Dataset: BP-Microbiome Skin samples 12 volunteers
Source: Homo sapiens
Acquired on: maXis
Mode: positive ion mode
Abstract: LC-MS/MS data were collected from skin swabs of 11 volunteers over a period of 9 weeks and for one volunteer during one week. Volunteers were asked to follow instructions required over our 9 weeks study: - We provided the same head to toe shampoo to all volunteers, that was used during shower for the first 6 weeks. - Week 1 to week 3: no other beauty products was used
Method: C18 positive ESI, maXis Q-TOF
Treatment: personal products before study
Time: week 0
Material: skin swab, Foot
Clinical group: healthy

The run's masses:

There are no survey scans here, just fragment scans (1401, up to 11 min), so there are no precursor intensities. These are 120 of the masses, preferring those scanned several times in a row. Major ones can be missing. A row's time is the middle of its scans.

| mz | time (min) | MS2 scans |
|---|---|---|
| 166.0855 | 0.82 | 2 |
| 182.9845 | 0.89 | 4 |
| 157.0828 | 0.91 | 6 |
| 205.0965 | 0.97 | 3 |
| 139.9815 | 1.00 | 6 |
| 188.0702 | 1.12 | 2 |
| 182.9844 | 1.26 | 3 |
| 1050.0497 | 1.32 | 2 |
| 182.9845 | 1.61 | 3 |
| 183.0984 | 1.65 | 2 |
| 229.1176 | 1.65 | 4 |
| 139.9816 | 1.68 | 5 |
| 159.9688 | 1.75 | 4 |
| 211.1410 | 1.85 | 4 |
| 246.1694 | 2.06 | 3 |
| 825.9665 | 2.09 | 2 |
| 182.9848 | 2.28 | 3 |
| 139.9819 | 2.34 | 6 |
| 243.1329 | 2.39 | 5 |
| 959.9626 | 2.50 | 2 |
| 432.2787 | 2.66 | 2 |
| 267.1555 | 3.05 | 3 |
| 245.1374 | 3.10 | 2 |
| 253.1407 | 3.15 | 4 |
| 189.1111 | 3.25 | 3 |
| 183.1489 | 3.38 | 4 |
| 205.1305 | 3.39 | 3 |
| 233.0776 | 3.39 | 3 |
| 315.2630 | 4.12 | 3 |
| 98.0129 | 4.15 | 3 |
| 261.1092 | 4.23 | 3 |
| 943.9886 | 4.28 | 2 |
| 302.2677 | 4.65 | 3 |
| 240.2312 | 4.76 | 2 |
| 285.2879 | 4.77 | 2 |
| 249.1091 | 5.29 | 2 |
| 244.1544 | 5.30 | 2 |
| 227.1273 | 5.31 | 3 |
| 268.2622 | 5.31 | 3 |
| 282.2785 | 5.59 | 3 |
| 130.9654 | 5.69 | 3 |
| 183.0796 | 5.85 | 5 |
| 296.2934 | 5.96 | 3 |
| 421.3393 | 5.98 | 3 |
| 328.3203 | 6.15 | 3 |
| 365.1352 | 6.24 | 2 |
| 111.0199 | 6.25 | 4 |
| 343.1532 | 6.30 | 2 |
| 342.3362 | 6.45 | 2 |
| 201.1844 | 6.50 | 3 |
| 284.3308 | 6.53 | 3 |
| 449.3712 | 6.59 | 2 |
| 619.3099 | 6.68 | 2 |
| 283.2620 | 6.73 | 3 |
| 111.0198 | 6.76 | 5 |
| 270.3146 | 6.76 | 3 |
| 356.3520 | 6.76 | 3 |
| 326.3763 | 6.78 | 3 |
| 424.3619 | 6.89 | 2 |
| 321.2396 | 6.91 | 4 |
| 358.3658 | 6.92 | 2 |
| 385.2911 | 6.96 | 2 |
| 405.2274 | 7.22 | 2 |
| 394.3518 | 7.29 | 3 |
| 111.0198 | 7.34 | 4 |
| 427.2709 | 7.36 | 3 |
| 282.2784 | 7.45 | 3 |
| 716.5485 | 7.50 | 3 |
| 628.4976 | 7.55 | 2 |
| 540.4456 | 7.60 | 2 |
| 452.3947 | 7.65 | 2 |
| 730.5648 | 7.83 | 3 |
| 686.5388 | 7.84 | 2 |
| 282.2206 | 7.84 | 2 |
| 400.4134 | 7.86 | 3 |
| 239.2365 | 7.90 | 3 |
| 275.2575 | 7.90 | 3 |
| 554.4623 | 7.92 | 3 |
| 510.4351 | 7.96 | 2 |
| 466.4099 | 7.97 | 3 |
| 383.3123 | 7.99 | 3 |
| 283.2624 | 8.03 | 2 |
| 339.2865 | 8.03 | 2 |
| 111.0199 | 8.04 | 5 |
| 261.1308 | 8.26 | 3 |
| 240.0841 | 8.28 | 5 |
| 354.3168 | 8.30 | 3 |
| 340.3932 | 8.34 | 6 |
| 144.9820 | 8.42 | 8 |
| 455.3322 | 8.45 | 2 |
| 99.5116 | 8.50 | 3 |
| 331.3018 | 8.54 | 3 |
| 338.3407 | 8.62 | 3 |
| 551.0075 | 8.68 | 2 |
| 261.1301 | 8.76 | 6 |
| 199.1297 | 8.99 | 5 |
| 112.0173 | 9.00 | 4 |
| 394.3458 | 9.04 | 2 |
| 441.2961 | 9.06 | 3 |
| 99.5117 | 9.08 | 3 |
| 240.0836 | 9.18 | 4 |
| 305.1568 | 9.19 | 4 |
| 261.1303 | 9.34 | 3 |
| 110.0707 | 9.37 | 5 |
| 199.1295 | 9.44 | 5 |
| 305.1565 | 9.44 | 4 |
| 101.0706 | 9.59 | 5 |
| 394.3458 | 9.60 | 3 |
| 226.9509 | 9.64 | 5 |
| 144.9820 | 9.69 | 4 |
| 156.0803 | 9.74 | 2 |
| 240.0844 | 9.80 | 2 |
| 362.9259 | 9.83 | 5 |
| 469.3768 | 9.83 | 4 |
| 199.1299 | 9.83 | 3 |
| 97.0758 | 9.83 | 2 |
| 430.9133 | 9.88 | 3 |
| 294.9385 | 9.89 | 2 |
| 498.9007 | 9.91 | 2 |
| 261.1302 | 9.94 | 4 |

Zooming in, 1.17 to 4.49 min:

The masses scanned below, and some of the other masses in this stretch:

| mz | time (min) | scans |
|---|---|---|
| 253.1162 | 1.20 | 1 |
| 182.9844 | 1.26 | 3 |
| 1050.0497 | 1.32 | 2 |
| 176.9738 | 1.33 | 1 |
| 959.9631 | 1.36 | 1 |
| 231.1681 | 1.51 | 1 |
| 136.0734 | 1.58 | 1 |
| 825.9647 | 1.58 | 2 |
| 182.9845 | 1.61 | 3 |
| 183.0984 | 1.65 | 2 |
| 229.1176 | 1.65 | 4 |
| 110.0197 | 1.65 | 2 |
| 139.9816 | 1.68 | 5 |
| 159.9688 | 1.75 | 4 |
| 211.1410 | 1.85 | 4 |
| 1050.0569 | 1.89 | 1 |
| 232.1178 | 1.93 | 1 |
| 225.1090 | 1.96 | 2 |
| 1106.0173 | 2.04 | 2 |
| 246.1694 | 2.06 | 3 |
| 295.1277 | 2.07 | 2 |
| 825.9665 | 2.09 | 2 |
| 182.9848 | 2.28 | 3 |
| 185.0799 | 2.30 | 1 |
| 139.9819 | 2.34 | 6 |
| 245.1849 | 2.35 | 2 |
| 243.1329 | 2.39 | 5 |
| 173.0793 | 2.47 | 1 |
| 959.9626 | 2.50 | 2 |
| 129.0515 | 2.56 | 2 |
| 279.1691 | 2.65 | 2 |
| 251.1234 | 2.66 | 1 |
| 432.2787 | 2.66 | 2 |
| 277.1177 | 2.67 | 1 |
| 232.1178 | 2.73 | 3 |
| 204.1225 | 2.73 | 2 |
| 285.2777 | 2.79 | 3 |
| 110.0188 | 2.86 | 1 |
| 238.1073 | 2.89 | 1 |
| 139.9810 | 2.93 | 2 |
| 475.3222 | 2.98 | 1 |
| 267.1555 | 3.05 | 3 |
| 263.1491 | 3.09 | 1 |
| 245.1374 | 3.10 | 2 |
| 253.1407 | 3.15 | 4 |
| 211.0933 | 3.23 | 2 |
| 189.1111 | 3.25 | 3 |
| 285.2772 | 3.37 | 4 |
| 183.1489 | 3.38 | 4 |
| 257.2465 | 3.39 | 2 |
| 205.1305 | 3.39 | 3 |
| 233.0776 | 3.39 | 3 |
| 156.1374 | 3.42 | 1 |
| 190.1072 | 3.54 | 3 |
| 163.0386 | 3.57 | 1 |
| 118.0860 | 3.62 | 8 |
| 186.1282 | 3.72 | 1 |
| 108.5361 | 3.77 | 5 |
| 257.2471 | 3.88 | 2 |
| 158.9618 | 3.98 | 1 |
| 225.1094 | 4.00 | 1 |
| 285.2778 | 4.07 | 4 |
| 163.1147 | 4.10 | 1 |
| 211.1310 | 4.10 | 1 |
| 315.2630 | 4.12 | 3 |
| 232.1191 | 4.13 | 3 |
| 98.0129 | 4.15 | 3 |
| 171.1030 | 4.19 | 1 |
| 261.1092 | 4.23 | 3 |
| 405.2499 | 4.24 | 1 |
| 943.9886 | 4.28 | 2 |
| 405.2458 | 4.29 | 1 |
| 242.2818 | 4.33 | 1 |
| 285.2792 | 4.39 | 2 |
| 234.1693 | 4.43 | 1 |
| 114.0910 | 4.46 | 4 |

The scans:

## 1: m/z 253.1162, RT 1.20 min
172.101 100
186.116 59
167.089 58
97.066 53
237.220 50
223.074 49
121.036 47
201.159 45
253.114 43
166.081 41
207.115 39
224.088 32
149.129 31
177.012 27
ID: Ion formula probably C12H17N2O4+. This scan alone may not settle the call.

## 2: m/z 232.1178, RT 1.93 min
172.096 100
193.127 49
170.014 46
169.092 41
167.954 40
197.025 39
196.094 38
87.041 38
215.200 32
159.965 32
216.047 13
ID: Ion formula probably C10H18NO5+. This scan alone may not settle the call. Much of the strong signal is not assigned to this ion.

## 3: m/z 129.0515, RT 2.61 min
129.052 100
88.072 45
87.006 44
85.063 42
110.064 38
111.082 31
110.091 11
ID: Losses from the precursor: CO2 to 85.063.

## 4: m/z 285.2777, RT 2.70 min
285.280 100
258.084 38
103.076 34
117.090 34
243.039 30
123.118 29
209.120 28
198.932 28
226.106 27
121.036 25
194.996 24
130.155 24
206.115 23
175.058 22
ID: Ion formula probably C18H37O2+. This scan alone may not settle the call. Much of the strong signal is not assigned to this ion.

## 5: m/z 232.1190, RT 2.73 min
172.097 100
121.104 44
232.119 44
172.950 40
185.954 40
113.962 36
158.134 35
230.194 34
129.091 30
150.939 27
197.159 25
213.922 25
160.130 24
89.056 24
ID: Ion formula probably C10H18NO5+. This scan alone may not settle the call. Much of the strong signal is not assigned to this ion.

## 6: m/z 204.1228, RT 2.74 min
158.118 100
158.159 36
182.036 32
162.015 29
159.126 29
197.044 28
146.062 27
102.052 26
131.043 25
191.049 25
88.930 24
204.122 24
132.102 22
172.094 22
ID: Ion formula probably C9H18NO4+. Much of the strong signal is not assigned to this ion.

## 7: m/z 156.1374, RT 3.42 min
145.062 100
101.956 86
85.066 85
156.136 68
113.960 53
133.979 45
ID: Ion formula probably C9H18NO+. Possibly formed in the source.

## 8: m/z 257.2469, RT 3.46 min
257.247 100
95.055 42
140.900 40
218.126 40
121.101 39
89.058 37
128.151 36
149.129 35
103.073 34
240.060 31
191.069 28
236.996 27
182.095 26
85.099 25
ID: Ion formula probably C16H33O2+. Much of the strong signal is not assigned to this ion.

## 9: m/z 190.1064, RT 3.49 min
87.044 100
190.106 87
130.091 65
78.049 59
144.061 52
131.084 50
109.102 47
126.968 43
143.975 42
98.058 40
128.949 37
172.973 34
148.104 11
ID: Ion formula probably C8H16NO4+. This scan alone may not settle the call. Much of the strong signal is not assigned to this ion.

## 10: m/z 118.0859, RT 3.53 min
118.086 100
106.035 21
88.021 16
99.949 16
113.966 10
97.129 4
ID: Ion formula C5H12NO2+; adduct and structure open. This scan alone may not settle the call.

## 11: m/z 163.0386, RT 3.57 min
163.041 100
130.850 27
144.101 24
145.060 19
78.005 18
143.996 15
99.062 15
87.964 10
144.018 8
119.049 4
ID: Losses from the precursor: CO2 to 119.049.

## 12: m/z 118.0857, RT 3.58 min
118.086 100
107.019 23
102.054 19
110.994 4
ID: Ion formula probably C5H12NO2+.

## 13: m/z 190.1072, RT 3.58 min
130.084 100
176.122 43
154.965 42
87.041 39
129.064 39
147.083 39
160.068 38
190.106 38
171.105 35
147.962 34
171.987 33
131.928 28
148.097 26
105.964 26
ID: Ion formula probably C8H16NO4+. This scan alone may not settle the call. Much of the strong signal is not assigned to this ion.

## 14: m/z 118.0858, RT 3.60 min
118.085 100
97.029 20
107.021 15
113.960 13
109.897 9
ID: Ion formula probably C5H12NO2+. This scan alone may not settle the call.

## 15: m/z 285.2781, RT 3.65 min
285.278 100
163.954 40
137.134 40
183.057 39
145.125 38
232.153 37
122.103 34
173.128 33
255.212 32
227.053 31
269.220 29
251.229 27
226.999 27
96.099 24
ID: Ion formula probably C18H37O2+. This scan alone may not settle the call. Much of the strong signal is not assigned to this ion.

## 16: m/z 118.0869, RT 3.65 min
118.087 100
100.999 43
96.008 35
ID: Ion formula probably C5H12NO2+.

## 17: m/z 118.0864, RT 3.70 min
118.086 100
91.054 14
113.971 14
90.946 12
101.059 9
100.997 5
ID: Ion formula probably C5H12NO2+.

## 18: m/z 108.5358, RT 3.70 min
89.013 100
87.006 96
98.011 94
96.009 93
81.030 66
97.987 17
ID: No annotation.

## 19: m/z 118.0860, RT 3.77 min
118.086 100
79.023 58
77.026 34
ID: Ion formula probably C5H12NO2+. This scan alone may not settle the call.

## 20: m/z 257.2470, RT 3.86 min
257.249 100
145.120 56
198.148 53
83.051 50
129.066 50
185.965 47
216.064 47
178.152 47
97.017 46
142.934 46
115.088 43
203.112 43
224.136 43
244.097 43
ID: Ion formula probably C16H33O2+. This scan alone may not settle the call. Much of the strong signal is not assigned to this ion.

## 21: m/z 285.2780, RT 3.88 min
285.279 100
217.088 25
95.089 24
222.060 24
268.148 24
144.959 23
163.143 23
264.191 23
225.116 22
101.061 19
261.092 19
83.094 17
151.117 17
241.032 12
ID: Low-mass fragments fit 101.061 C5H9O2+.

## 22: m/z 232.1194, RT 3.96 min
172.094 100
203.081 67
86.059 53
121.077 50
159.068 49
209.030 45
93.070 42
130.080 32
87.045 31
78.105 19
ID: Low-mass fragments fit 93.070 C7H9+, 87.045 C4H7O2+, 86.059 C4H8NO+.

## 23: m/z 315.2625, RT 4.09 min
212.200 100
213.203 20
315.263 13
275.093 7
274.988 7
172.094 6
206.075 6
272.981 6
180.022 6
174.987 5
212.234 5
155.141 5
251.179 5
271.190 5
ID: Ion formula C17H35N2O3+; adduct and structure open. This scan alone may not settle the call.
Chance of each structure for C17H34N2O3 [M+H]+:
- 2-[3-(decanoylamino)propyl-dimethylazaniumyl]acetate, CCCCCCCCCC(=O)NCCC[N+](C)(C)CC(=O)[O-] (0.47)
- not listed (0.53)
Fragment ions:
- 155.141 = C10H19O+
- 212.200 = C13H26NO+
- 315.263 = precursor

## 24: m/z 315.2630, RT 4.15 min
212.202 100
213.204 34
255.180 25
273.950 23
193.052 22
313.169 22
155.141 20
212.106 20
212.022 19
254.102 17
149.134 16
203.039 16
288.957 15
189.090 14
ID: Ion formula C17H35N2O3+; adduct and structure open. This scan alone may not settle the call. Much of the strong signal is not assigned to this ion.

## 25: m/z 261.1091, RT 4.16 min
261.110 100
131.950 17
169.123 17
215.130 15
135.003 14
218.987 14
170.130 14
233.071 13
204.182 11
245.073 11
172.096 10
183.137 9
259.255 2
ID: Ion formula probably C13H18NaO4+. This scan alone may not settle the call.

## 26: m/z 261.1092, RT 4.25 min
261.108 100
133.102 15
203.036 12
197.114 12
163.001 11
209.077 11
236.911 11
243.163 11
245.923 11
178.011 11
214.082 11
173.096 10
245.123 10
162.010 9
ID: Ion formula probably C13H18NaO4+. This scan alone may not settle the call.

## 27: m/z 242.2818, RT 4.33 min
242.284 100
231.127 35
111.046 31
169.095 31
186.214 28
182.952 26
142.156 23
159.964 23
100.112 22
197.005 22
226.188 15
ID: Ion formula probably C16H36N+. This scan alone may not settle the call. Much of the strong signal is not assigned to this ion.

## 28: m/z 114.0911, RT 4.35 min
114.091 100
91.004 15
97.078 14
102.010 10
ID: Ion formula probably C6H12NO+.

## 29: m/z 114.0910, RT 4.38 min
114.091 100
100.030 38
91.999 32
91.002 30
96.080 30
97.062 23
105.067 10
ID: Ion formula probably C6H12NO+.

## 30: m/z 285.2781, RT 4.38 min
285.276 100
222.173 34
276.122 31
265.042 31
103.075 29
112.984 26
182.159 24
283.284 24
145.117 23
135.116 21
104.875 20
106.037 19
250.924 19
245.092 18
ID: Ion formula probably C18H37O2+. This scan alone may not settle the call. Much of the strong signal is not assigned to this ion.

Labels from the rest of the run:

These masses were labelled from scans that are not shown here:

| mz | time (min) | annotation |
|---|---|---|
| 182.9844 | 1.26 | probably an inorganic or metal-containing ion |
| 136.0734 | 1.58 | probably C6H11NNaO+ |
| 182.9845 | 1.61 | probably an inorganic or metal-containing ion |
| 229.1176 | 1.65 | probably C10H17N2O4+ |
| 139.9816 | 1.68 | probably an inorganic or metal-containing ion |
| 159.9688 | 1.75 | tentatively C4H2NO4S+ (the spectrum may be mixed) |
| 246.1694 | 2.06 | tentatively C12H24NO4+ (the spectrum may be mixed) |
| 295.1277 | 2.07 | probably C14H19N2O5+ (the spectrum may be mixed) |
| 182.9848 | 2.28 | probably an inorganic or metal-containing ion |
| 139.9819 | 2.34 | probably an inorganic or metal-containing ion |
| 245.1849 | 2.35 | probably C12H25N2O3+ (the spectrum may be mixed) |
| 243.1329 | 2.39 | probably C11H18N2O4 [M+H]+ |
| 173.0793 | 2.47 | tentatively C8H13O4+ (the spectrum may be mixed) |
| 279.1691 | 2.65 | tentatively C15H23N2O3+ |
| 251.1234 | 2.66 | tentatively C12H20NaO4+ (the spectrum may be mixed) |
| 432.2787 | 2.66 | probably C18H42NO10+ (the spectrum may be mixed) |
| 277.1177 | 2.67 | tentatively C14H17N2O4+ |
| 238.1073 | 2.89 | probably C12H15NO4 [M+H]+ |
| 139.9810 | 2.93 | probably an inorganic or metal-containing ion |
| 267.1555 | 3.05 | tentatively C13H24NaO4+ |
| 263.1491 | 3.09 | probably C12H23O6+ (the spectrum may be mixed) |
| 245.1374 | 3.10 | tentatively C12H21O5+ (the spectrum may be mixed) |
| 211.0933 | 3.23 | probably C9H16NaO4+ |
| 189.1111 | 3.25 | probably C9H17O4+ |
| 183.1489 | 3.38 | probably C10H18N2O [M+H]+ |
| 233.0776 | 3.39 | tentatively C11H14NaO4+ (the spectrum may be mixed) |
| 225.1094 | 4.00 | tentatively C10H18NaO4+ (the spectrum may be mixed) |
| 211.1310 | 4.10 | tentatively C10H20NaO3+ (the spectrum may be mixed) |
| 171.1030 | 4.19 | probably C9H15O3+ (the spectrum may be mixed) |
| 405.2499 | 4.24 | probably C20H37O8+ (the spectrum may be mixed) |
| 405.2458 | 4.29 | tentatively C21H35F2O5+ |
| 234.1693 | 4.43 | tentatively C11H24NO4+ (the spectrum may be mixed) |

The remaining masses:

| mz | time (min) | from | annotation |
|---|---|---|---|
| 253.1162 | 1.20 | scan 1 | tentatively C12H17N2O4+ |
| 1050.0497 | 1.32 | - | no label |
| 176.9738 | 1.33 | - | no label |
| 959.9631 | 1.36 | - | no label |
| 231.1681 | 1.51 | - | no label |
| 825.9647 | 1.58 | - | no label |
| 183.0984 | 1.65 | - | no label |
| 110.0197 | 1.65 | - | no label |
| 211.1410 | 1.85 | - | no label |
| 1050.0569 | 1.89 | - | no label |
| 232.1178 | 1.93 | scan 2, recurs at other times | tentatively C10H18NO5+ (the spectrum may be mixed) (perhaps background, or a peak's tail) |
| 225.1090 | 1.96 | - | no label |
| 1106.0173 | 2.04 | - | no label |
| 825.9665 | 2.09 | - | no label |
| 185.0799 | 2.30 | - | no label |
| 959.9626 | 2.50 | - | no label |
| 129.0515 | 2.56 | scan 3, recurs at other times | no label (perhaps background, or a peak's tail) |
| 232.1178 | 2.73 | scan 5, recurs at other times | tentatively C10H18NO5+ (the spectrum may be mixed) (perhaps background, or a peak's tail) |
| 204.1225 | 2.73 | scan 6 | tentatively C9H18NO4+ (the spectrum may be mixed) |
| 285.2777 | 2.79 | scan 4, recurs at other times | tentatively C18H37O2+ (the spectrum may be mixed) (perhaps background, or a peak's tail) |
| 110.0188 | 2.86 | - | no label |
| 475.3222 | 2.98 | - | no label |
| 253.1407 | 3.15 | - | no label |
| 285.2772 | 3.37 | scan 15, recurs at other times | tentatively C18H37O2+ (the spectrum may be mixed) (perhaps background, or a peak's tail) |
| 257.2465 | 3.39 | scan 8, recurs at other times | tentatively C16H33O2+ (the spectrum may be mixed) (perhaps background, or a peak's tail) |
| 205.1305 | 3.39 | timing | probably [M+Na]+ of the molecule that gives 183.1489 (C10H18N2O) |
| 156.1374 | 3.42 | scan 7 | tentatively C9H18NO+ |
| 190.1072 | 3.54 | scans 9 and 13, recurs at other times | tentatively C8H16NO4+ (the spectrum may be mixed) (perhaps background, or a peak's tail) |
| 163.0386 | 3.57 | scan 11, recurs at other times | no label (perhaps background, or a peak's tail) |
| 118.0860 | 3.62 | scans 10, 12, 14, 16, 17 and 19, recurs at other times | probably C5H12NO2+ (perhaps background, or a peak's tail) |
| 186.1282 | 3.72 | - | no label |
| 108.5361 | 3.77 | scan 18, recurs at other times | no label (perhaps background, or a peak's tail) |
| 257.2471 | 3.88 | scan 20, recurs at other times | tentatively C16H33O2+ (the spectrum may be mixed) (perhaps background, or a peak's tail) |
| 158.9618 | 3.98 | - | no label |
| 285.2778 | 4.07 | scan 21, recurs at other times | no label (perhaps background, or a peak's tail) |
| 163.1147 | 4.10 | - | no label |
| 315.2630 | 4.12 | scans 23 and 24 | probably C17H35N2O3+ |
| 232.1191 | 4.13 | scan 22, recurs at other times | no label (perhaps background, or a peak's tail) |
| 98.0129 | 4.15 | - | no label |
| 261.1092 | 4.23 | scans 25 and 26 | tentatively C13H18NaO4+ |
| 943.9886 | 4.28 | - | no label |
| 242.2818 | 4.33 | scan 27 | tentatively C16H36N+ (the spectrum may be mixed) |
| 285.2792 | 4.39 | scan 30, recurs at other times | tentatively C18H37O2+ (the spectrum may be mixed) (perhaps background, or a peak's tail) |
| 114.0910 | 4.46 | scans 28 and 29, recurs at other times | tentatively C6H12NO+ (perhaps background, or a peak's tail) |

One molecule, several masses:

- At 3.38 min, 2 masses probably come from one molecule, C10H18N2O: 183.1489 [M+H]+ and 205.1305 [M+Na]+.